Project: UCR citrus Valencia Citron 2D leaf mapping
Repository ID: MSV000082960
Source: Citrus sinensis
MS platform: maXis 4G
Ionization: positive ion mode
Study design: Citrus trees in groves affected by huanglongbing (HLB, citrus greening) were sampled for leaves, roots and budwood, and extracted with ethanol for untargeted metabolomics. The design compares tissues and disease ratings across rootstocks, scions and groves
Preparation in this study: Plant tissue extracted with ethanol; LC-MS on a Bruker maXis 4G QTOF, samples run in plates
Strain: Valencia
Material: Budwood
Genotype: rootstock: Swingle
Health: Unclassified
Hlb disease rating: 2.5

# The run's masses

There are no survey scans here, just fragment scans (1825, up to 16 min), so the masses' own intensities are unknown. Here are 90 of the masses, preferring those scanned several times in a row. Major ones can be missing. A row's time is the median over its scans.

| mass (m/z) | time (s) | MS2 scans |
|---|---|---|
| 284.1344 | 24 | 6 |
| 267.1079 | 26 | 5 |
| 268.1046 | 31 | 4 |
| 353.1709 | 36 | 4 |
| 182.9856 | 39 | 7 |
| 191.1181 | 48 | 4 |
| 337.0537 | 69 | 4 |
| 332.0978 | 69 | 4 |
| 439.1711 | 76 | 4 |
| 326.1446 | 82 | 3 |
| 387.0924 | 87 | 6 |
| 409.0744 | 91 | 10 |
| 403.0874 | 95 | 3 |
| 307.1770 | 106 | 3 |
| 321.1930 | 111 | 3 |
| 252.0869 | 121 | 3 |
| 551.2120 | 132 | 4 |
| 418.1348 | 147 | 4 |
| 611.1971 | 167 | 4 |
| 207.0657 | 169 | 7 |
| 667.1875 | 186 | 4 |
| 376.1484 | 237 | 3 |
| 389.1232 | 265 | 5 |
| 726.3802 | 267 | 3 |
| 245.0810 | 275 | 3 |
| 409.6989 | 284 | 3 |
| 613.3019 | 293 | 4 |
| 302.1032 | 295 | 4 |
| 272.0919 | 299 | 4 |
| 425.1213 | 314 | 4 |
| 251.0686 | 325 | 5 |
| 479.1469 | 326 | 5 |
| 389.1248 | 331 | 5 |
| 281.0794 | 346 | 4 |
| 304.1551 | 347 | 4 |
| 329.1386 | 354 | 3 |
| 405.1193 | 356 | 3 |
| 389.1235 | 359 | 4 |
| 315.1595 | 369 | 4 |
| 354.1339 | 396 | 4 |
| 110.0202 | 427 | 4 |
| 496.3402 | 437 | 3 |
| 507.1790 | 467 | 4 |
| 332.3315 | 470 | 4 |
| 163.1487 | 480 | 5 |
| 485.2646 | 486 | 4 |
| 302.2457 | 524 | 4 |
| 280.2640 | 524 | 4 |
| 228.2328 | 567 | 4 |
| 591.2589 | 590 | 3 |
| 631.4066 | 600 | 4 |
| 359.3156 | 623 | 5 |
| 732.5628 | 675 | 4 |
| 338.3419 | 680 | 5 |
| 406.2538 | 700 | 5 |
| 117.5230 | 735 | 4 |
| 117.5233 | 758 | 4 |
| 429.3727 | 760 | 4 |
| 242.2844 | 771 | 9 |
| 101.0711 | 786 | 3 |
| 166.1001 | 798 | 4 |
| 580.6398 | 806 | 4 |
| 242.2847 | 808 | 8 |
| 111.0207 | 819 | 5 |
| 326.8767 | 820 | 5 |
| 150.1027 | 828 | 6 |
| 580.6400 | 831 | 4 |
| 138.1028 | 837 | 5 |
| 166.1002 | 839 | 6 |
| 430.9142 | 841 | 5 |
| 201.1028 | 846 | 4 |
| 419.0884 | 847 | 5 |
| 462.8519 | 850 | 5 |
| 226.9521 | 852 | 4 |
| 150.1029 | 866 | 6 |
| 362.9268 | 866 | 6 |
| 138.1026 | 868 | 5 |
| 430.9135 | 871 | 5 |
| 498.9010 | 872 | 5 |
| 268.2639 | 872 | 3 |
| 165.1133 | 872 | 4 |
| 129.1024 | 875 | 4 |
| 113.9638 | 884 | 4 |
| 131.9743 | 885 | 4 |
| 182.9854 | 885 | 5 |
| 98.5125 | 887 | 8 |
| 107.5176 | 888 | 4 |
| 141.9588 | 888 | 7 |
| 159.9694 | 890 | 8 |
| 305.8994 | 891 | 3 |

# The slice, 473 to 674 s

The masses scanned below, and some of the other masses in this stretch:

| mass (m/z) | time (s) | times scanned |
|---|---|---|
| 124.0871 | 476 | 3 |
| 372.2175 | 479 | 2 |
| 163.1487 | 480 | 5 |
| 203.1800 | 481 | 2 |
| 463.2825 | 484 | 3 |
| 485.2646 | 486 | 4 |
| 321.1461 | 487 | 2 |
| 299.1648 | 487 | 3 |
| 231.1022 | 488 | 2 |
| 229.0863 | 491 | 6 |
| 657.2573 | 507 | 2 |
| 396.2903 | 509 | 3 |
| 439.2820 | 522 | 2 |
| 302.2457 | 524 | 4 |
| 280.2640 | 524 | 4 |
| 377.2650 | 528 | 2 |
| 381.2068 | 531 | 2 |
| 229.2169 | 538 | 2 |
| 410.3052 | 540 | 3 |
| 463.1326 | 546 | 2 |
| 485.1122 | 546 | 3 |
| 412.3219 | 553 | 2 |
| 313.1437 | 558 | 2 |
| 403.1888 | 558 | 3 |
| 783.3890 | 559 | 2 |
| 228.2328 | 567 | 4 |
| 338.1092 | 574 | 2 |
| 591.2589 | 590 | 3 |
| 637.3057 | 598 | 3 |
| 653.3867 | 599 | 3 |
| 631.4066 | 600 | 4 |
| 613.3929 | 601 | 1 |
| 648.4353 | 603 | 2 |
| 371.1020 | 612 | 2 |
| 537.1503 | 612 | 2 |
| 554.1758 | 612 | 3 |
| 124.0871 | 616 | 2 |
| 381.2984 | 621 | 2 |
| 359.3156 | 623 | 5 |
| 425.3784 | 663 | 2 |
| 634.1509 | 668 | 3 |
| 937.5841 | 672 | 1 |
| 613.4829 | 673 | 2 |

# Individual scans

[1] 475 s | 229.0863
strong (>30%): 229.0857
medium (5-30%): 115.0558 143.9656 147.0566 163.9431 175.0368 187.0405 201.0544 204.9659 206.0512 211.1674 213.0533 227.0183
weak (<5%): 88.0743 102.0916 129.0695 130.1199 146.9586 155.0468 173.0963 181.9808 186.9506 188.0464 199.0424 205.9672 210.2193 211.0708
Tentative composition C14H13O3+.

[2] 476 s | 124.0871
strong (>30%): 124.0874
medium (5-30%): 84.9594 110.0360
Tentative composition C6H10N3+. A better scan would help confirm this.

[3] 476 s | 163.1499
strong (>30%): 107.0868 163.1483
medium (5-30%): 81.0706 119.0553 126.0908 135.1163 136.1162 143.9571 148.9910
Precursor loses C4H8 to 107.0868. By mass alone: 81.0706 C6H9+.

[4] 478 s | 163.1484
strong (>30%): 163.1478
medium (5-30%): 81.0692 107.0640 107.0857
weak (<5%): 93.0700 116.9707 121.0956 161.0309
Composition C12H19+; not identified further. A better scan would help confirm this.

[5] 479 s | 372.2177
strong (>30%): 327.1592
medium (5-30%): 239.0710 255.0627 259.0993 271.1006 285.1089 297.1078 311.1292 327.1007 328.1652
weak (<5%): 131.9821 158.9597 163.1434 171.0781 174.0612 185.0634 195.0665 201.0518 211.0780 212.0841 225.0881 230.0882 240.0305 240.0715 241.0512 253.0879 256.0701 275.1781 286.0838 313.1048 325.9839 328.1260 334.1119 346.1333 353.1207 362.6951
Tentative composition C22H30NO4+. A better scan would help confirm this.

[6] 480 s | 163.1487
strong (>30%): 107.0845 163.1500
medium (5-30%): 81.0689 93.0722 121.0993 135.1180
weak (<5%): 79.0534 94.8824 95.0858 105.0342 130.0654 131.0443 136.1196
Precursor loses C2H4 to 135.1180, C5H8 to 95.0858. By mass alone: 95.0858 C7H11+.

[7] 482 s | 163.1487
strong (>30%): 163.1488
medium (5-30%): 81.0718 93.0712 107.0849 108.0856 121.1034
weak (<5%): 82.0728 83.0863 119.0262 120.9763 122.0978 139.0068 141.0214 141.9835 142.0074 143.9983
Composition C12H19+; not identified further. A better scan would help confirm this.

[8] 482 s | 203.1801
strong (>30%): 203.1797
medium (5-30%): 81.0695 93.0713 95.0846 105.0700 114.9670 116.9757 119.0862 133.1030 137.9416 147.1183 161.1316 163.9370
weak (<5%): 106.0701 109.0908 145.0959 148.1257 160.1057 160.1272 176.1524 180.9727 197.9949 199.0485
Fragments: 119.0862 C9H11+, 105.0700 C8H9+, 81.0695 C6H9+. Composition C15H23+; not identified further.

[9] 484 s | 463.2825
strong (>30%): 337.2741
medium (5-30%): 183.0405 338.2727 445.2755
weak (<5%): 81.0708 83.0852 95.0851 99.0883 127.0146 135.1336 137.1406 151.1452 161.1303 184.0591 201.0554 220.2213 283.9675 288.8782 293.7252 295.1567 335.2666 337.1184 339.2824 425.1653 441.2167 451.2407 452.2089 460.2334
Ion C23H44O7P+, likely [M+H]+ of C23H43O7P; structure open. A better scan would help confirm this.
Candidates for C23H43O7P [M+H]+, with the chance of each: CCCCCC=CCC=CCCCCCCCC(=O)OCC(O)COP(=O)(O)OCC (0.24) | none of these (0.76)

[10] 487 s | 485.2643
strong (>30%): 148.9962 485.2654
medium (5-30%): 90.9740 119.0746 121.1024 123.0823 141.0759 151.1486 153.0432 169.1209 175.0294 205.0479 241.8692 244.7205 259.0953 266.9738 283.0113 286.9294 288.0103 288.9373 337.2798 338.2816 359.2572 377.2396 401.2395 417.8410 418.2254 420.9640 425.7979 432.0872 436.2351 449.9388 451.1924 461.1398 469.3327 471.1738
Elutes with scan 9, and together they fit one molecule, C23H43O7P, as [M+H]+ there and [M+Na]+ here. The ion is then C23H43NaO7P+.

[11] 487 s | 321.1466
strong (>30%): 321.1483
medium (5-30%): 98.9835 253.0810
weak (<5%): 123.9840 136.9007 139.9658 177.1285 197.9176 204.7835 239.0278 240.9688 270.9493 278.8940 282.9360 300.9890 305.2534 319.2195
Composition C19H22NaO3+; not identified further. This ion alone may not settle the call.

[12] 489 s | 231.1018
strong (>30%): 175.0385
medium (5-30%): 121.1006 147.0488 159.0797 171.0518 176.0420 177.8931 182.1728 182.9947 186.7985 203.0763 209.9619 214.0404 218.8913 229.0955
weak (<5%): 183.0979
Ion C14H15O3+, likely [M+H]+ of C14H14O3; structure open.
Candidates for C14H14O3 [M+H]+, with the chance of each: Demethylsuberosin, CC(C)=CCc1cc2ccc(=O)oc2cc1O (0.19) | Norpterphyllin III, CC1(C)CCc2c(c3ccccc3oc2=O)O1 (0.12) | 2,2-dimethyl-3,4-dihydropyrano[3,2-c]isochromen-6-one, CC1(C)CCc2oc(=O)c3ccccc3c2O1 (0.08) | none of these (0.61)

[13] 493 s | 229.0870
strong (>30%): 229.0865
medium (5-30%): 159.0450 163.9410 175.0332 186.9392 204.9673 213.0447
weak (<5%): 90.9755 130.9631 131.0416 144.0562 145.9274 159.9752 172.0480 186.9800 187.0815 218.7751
Tentative composition C14H13O3+. A better scan would help confirm this.

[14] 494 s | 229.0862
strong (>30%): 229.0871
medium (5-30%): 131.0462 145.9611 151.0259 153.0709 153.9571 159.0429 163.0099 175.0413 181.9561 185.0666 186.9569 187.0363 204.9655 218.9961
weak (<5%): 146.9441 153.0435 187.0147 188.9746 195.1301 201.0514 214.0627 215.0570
Composition C14H13O3+; not identified further. A better scan would help confirm this.

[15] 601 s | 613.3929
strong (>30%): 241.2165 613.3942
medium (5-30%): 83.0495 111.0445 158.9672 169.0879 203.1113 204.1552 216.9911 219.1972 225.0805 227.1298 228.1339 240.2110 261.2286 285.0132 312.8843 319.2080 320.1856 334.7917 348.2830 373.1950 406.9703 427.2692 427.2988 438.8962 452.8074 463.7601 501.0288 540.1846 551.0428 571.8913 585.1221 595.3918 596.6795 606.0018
By mass alone: 111.0445 C6H7O2+, 83.0495 C5H7O+.

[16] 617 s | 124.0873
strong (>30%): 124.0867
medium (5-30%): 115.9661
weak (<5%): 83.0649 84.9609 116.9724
Composition C6H10N3+; not identified further. A better scan would help confirm this.

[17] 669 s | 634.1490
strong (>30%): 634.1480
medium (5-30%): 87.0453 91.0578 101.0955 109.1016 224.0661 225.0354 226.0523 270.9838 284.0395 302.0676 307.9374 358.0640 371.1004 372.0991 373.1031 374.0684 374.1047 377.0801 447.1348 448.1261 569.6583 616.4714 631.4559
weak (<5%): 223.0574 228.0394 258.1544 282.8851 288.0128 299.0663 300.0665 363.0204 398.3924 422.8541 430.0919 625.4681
By mass alone: 109.1016 C8H13+.

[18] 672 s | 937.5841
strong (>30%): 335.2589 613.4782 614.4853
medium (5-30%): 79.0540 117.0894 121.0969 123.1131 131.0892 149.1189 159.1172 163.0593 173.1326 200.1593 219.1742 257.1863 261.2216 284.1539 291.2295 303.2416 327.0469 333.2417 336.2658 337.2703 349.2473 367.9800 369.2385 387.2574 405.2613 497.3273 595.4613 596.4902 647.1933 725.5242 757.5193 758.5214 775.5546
Precursor loses C6H12O6 to 757.5193, C12H20O10 to 613.4782. By mass alone: 173.1326 C13H17+, 159.1172 C12H15+, 121.0969 C4H13N2O2+, 79.0540 C6H7+.

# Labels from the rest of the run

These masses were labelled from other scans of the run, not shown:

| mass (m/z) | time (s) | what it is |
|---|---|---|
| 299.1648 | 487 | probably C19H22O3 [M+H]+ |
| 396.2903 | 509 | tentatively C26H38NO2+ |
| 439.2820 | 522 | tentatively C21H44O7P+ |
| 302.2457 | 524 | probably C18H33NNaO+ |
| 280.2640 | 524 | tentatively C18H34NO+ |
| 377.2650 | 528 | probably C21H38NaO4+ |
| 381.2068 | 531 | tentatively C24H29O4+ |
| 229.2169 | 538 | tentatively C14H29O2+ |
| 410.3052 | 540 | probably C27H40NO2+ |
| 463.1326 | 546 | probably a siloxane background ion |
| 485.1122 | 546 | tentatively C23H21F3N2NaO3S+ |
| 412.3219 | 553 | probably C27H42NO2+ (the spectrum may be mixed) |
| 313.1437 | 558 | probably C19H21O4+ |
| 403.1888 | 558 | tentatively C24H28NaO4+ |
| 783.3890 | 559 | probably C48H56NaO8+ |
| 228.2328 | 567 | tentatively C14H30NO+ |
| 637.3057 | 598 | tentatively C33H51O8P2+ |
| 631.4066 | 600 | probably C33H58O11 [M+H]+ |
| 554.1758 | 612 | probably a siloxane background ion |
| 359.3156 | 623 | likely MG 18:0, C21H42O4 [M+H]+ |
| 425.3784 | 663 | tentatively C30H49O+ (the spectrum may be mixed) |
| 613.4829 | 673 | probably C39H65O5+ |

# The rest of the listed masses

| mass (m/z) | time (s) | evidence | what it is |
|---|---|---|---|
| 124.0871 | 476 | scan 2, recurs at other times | tentatively C6H10N3+ (perhaps background, or a peak's tail) |
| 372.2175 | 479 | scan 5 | tentatively C22H30NO4+ |
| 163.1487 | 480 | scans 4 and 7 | probably C12H19+ |
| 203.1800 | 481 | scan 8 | probably C15H23+ |
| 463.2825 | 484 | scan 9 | probably C23H43O7P [M+H]+ |
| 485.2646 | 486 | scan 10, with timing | probably [M+Na]+ of the molecule that gives 463.2825 (C23H43O7P) |
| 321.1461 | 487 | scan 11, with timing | probably [M+Na]+ of the molecule that gives 299.1648 (C19H22O3) |
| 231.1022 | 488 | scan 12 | probably C14H14O3 [M+H]+ |
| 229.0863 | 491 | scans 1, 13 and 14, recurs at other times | tentatively C14H13O3+ (perhaps background, or a peak's tail) |
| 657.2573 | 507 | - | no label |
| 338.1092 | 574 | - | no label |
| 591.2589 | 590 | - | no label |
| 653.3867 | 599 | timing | probably [M+Na]+ of the molecule that gives 631.4066 (C33H58O11) |
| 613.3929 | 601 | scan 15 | no label |
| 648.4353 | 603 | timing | probably [M+NH4]+ of the molecule that gives 631.4066 (C33H58O11) |
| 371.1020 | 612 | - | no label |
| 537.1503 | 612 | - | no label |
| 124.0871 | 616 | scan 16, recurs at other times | probably C6H10N3+ (perhaps background, or a peak's tail) |
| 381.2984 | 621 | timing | probably [M+Na]+ of the molecule that gives 359.3156 (likely MG 18:0) |
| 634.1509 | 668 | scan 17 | no label |
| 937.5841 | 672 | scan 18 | no label |

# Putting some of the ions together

- At 484 s, 2 masses probably come from one molecule, C23H43O7P: 463.2825 [M+H]+ and 485.2646 [M+Na]+.
- At 487 s, 2 masses probably come from one molecule, C19H22O3: 299.1648 [M+H]+ and 321.1461 [M+Na]+.
- At 600 s, 3 masses probably come from one molecule, C33H58O11: 631.4066 [M+H]+, 653.3867 [M+Na]+ and 648.4353 [M+NH4]+.
- At 623 s, 2 masses probably come from one molecule, likely MG 18:0 (C21H42O4): 359.3156 [M+H]+ and 381.2984 [M+Na]+.